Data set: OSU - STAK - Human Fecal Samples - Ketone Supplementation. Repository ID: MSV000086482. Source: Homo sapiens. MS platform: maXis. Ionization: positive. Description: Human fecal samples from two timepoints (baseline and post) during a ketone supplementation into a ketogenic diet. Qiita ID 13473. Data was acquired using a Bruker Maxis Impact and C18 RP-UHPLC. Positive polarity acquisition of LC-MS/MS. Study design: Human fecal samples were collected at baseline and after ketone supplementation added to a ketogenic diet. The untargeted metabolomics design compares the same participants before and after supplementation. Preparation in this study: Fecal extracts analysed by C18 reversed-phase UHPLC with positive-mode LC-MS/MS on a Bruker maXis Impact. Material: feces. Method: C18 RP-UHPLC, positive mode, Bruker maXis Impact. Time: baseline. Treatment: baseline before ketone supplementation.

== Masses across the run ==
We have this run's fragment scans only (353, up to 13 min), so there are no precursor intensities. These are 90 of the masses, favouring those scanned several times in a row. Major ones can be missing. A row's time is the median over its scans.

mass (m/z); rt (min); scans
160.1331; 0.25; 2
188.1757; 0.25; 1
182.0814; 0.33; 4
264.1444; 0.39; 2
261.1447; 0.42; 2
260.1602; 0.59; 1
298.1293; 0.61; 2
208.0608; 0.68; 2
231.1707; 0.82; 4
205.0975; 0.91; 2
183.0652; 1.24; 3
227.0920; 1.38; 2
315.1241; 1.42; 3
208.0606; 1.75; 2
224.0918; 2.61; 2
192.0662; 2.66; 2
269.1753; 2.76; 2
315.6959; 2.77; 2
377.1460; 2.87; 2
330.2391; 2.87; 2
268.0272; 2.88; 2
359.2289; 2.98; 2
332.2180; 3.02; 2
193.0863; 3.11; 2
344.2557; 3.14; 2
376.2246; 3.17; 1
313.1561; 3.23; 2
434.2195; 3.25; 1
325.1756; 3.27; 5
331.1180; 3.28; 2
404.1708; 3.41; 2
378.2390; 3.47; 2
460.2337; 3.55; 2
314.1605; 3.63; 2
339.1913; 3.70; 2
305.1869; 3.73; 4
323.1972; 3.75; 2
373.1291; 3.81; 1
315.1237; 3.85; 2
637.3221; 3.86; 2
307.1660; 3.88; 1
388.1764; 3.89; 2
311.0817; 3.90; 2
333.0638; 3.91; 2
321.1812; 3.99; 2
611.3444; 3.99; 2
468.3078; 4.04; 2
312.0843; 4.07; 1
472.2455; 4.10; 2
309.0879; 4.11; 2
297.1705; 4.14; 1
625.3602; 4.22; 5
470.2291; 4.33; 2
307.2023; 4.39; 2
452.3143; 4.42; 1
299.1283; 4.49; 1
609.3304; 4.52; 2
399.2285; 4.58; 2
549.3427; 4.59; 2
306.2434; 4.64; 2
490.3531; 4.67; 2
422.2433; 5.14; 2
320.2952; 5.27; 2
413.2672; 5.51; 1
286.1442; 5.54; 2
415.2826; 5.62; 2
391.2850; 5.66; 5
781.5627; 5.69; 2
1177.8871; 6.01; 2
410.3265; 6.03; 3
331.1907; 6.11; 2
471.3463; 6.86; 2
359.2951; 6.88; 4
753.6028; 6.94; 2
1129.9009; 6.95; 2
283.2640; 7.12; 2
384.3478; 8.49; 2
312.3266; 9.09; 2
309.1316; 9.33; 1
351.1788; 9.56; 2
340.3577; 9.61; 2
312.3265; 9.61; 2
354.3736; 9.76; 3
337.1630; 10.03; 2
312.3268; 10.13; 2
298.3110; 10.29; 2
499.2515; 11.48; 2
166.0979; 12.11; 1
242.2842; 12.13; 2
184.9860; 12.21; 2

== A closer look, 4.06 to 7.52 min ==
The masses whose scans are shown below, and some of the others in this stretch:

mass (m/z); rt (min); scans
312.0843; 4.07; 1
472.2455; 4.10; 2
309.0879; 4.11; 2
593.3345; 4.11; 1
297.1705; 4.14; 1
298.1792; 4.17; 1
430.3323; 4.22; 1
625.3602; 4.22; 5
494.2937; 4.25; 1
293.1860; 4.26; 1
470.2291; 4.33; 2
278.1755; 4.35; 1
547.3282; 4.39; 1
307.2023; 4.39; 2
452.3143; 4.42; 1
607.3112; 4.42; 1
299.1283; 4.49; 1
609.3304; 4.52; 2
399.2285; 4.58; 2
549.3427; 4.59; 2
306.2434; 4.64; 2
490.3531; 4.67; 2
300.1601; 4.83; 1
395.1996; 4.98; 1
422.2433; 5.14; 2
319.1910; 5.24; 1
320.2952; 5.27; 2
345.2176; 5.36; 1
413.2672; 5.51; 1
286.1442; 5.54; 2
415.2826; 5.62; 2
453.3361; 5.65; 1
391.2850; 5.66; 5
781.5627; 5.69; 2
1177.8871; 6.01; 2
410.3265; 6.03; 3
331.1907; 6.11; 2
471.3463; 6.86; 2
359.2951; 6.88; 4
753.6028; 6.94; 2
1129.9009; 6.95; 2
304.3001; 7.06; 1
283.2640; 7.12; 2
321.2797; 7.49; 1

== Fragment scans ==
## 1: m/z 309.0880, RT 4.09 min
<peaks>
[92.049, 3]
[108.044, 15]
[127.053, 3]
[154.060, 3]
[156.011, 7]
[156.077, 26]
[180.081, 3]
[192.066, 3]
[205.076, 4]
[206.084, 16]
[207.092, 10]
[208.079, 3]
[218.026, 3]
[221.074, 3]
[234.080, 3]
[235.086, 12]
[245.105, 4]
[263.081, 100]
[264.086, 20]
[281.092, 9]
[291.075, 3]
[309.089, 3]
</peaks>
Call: Likely Flazin, O=C(O)c1cc2c([nH]c3ccccc32)c(-c2ccc(CO)o2)n1 (C17H12N2O4, [M+H]+).
Candidates for C17H12N2O4 [M+H]+, with the chance of each: Flazin, O=C(O)c1cc2c([nH]c3ccccc32)c(-c2ccc(CO)o2)n1, p=0.79; none of these, p=0.21
Peaks: 309.089 C17H13N2O4+ (precursor); 281.092 C16H13N2O3+ (CO lost); 263.081 C16H11N2O2+ (CH2O2 lost); 235.086 C15H11N2O+ (C2H2O3 lost); 207.092 C14H11N2+; 206.084 C14H10N2+•; 205.076 C14H9N2+; 108.044 C6H6NO+

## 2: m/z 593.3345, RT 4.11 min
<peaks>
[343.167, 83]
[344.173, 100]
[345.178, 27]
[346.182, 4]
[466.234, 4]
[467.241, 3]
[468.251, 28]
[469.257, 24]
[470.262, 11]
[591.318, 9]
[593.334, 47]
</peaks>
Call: Ion C33H45N4O6+, likely [M+H]+ of C33H44N4O6; structure open. Likely class: Tetrapyrroles and derivatives.
Candidates for C33H44N4O6 [M+H]+, with the chance of each: CCC1=C(C)C(=O)NC1CC1=NC(=Cc2[nH]c(CC3NC(=O)C(CC)C3C)c(C)c2CCC(=O)O)C(CCC(=O)O)=C1C (in silico), p=0.12; CCC=C(C)C(Cc1[nH]c(C=C2N=C(CC3NC(=O)C(C)=C3CC)C(C)=C2CCC(=O)O)c(CCC(=O)O)c1C)NC=O, p=0.04; none of these, p=0.84
Peaks: 593.334 C33H45N4O6+ (precursor); 469.257 C28H37O6+; 344.173 C19H24N2O4+•; 343.167 C22H21N3O+•

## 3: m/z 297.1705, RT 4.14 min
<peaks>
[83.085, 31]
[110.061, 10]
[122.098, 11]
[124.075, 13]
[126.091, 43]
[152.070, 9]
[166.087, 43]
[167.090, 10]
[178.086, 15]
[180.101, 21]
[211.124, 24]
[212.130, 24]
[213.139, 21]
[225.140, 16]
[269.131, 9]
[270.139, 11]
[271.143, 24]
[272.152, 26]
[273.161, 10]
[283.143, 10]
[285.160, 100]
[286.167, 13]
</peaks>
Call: Fragments with one fitting formula: 83.085 C6H11+.

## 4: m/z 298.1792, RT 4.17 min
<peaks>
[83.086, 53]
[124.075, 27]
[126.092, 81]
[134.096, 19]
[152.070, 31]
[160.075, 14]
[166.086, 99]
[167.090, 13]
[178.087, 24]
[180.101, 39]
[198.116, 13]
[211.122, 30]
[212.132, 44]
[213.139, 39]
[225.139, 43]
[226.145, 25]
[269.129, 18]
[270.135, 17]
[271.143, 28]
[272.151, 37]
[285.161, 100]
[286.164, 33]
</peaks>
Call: Fragments with one fitting formula: 152.070 C8H10NO2+, 134.096 C9H12N+, 126.092 C7H12NO+, 83.086 C6H11+.

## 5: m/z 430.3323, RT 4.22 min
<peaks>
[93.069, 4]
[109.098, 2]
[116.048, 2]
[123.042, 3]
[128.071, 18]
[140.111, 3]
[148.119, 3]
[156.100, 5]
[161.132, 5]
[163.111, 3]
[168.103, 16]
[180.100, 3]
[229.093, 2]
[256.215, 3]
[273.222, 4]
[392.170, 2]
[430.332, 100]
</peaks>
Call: Ion formula probably C27H44NO3+.

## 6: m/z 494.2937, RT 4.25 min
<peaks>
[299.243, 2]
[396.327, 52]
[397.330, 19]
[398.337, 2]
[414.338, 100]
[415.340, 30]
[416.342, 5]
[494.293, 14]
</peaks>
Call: Ion C27H44NO5S+, likely [M+H]+ of C27H43NO5S; structure open.
Peaks: 494.293 C27H44NO5S+ (precursor); 414.338 C27H44NO2+ (SO3 lost); 396.327 C27H42NO+ (H2O4S lost)

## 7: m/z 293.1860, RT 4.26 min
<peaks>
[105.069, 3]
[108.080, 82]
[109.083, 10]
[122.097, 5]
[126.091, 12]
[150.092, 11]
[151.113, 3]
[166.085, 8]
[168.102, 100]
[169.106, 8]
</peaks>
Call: The ion is C16H25N2O3+.
Peaks: 168.102 C9H14NO2+; 166.085 C9H12NO2+; 150.092 C9H12NO+; 126.091 C7H12NO+; 122.097 C8H12N+; 108.080 C7H10N+

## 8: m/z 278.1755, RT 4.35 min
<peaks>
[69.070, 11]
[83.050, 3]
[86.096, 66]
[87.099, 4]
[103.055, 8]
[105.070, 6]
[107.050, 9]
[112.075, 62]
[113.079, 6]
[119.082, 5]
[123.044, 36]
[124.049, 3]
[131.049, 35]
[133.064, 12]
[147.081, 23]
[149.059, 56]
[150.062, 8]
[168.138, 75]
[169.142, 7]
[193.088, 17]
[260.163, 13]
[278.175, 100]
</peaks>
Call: Likely O=C(CCCCc1ccc(O)c(O)c1)N1CCCCC1 (C16H23NO3, [M+H]+). Likely class: Piperidines.
Candidates for C16H23NO3 [M+H]+, with the chance of each: O=C(CCCCc1ccc(O)c(O)c1)N1CCCCC1, p=0.75; none of these, p=0.25
Peaks: 278.175 C16H24NO3+ (precursor); 260.163 C16H22NO2+ (H2O lost); 168.138 C10H18NO+; 149.059 C9H9O2+; 147.081 C10H11O+; 133.064 C9H9O+; 131.049 C9H7O+; 123.044 C7H7O2+; 112.075 C6H10NO+; 107.050 C7H7O+ hydroxybenzyl; 105.070 C8H9+; 103.055 C8H7+; 86.096 C5H12N+; 69.070 C5H9+

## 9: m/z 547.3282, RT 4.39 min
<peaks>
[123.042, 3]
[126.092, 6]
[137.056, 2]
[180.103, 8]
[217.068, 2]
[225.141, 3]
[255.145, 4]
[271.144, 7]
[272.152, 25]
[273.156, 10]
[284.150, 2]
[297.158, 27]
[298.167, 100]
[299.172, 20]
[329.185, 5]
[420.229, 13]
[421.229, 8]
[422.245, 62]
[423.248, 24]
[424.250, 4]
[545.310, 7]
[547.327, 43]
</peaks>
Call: Ion formula probably C32H43N4O4+. A better scan would help confirm this.
Peaks: 547.327 C32H43N4O4+ (precursor); 329.185 C19H25N2O3+; 298.167 C18H22N2O2+•; 297.158 C18H21N2O2+; 272.152 C16H20N2O2+•; 271.144 C16H19N2O2+; 126.092 C7H12NO+

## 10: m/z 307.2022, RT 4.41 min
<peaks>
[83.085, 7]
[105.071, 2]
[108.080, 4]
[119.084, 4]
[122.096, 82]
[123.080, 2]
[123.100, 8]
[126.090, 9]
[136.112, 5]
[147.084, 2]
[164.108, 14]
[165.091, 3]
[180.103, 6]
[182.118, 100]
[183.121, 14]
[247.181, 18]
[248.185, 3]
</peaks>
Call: Ion formula probably C17H27N2O3+.
Peaks: 247.181 C15H23N2O+ (C2H4O2 lost); 182.118 C10H16NO2+; 164.108 C10H14NO+; 136.112 C9H14N+; 126.090 C7H12NO+; 122.096 C8H12N+; 83.085 C6H11+

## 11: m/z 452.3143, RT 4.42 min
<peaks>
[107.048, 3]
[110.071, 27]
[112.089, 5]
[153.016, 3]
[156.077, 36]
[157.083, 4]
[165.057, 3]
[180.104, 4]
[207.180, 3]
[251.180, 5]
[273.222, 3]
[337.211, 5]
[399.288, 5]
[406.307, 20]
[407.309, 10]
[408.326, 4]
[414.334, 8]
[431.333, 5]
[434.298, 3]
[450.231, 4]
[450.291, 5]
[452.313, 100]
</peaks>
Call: The ion is C27H43NNaO3+. This ion alone may not settle the call.

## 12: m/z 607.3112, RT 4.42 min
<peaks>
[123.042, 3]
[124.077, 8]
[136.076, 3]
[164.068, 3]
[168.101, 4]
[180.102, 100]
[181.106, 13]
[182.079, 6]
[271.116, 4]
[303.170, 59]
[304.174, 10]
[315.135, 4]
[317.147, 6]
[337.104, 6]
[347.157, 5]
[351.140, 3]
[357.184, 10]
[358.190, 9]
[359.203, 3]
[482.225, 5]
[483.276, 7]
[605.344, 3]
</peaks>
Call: Ion C33H43N4O7+, likely [M+H]+ of C33H42N4O7; structure open.
Peaks: 482.225 C26H32N3O6+; 358.190 C23H24N3O+; 357.184 C25H25O2+; 347.157 C13H23N4O7+; 303.170 C17H23N2O3+; 180.102 C10H14NO2+

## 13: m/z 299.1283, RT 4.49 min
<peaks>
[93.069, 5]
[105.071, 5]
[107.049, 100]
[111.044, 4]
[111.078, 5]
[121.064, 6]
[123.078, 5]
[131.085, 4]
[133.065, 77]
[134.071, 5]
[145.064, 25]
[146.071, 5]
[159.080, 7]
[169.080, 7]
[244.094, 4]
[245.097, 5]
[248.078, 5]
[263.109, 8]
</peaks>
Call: Tentative: Enterolactone (C18H18O4, [M+H]+), O=C1OCC(Cc2cccc(O)c2)C1Cc1cccc(O)c1, or a close isomer.
Peaks: 159.080 C11H11O+; 145.064 C10H9O+; 133.065 C9H9O+; 121.064 C8H9O+; 107.049 C7H7O+; 105.071 C8H9+

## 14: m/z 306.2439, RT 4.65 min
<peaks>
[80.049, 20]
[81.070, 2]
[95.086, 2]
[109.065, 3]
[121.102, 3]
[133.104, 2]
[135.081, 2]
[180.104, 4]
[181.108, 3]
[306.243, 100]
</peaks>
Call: The ion is C19H32NO2+.
Peaks: 306.243 C19H32NO2+ (precursor); 135.081 C9H11O+; 109.065 C7H9O+; 81.070 C6H9+; 80.049 C5H6N+

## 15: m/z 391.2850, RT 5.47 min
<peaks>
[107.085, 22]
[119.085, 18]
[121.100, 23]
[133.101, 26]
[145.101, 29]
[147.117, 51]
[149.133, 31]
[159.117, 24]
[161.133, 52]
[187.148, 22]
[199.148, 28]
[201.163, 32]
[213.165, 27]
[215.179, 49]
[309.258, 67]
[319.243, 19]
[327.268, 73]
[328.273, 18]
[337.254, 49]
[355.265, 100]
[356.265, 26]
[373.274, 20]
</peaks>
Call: [M+H]+ of 12-Ketolithocholic acid (C24H38O4); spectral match. C1CC(C(C)CCC(=O)O)C2(C)C(=O)CC3C(CCC4CC(O)CCC43C)C12 Isomers are not excluded.
Peaks: 373.274 C24H37O3+ (H2O lost); 327.268 C23H35O+ (CH2O2 + H2O lost); 309.258 C23H33+; 215.179 C16H23+; 201.163 C15H21+; 199.148 C15H19+; 187.148 C14H19+; 161.133 C12H17+; 159.117 C12H15+; 149.133 C11H17+; 147.117 C11H15+; 145.101 C11H13+; 133.101 C10H13+; 119.085 C9H11+; 107.085 C8H11+

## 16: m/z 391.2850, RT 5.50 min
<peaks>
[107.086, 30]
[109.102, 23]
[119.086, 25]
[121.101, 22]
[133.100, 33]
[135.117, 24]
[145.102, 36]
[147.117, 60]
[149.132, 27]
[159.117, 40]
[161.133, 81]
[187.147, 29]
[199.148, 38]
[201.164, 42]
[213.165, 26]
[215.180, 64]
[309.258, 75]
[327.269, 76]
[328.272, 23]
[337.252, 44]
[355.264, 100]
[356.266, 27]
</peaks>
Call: Putatively 12-Ketolithocholic acid (C24H38O4, [M+H]+): CC(CCC(=O)O)C1CCC2C3CCC4CC(O)CCC4(C)C3CC(=O)C12C No standard was run, so an isomer is possible.
Peaks: 355.264 C24H35O2+ (2 H2O lost); 337.252 C24H33O+ (3 H2O lost); 327.269 C23H35O+ (CH2O2 + H2O lost); 309.258 C23H33+; 215.180 C16H23+; 201.164 C15H21+; 199.148 C15H19+; 187.147 C14H19+; 161.133 C12H17+; 159.117 C12H15+; 149.132 C11H17+; 147.117 C11H15+; 145.102 C11H13+; 135.117 C10H15+; 133.100 C10H13+; 121.101 C9H13+; 119.086 C9H11+; 109.102 C8H13+; 107.086 C8H11+

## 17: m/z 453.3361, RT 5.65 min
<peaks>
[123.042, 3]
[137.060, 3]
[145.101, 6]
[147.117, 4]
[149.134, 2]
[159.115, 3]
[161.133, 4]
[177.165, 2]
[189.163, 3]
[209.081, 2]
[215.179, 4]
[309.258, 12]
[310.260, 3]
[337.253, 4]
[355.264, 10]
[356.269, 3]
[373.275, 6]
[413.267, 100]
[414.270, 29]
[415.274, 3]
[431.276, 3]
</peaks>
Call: Ion formula probably C30H45O3+. Much of the strong signal is not assigned to this ion.

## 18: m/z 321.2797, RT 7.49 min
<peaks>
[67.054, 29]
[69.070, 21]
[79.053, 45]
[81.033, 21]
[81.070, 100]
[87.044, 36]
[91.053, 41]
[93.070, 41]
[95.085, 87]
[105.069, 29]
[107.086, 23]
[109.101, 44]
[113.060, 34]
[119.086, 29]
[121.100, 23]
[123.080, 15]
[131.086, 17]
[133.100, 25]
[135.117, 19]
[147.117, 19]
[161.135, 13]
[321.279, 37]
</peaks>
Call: Ion C21H37O2+, likely [M+H]+ of C21H36O2; structure open.
Peaks: 321.279 C21H37O2+ (precursor); 147.117 C11H15+; 135.117 C10H15+; 133.100 C10H13+; 131.086 C10H11+; 123.080 C8H11O+; 121.100 C9H13+; 119.086 C9H11+; 113.060 C6H9O2+; 109.101 C8H13+; 107.086 C8H11+; 105.069 C8H9+; 95.085 C7H11+; 93.070 C7H9+; 91.053 C7H7+; 87.044 C4H7O2+; 81.070 C6H9+; 81.033 C5H5O+; 69.070 C5H9+; 67.054 C5H7+

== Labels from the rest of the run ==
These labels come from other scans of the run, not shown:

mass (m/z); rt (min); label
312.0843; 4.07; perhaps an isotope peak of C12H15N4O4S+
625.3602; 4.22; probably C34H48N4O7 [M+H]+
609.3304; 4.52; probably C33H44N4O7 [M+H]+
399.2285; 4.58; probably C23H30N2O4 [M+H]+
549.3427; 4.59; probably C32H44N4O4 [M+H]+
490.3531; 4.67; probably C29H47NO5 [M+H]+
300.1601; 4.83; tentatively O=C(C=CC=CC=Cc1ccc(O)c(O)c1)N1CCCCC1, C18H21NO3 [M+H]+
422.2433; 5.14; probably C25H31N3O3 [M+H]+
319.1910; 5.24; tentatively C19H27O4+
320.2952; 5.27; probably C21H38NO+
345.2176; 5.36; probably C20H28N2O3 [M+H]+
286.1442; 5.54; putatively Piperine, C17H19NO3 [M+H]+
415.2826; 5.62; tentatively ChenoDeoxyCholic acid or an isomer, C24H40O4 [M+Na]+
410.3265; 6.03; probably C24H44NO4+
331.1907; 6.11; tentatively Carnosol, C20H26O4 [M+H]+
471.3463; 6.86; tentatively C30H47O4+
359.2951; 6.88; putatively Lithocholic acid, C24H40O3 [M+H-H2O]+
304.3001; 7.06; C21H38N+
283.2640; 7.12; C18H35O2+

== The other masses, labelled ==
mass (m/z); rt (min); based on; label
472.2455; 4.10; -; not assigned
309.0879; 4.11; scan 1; likely Flazin, C17H12N2O4 [M+H]+
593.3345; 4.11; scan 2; probably C33H44N4O6 [M+H]+
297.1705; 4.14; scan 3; not assigned
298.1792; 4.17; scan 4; not assigned
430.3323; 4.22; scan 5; tentatively C27H44NO3+
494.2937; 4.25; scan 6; probably C27H43NO5S [M+H]+
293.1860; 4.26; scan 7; C16H25N2O3+
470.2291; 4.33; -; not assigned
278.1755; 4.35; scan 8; likely O=C(CCCCc1ccc(O)c(O)c1)N1CCCCC1, C16H23NO3 [M+H]+
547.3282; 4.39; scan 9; tentatively C32H43N4O4+
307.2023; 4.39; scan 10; tentatively C17H27N2O3+
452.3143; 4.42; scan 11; probably C27H43NNaO3+
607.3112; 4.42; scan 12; probably C33H42N4O7 [M+H]+
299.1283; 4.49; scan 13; tentatively Enterolactone or an isomer, C18H18O4 [M+H]+
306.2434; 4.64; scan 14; C19H32NO2+
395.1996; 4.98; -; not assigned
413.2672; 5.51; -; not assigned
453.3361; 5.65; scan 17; tentatively C30H45O3+ (the spectrum may be mixed)
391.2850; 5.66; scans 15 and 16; putatively 12-Ketolithocholic acid, C24H38O4 [M+H]+
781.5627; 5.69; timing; probably [2M+H]+ of the molecule that gives 391.2850 (putatively 12-Ketolithocholic acid)
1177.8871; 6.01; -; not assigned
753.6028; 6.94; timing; probably [2M+H]+ of the molecule that gives 359.2951 (putatively Lithocholic acid)
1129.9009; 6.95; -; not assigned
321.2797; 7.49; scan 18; probably C21H36O2 [M+H]+

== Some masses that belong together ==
- At 5.66 min, 2 masses probably come from one molecule, putatively 12-Ketolithocholic acid (C24H38O4): 391.2850 [M+H]+ and 781.5627 [2M+H]+.
- At 6.88 min, 2 masses probably come from one molecule, putatively Lithocholic acid (C24H40O3): 359.2951 [M+H-H2O]+ and 753.6028 [2M+H]+.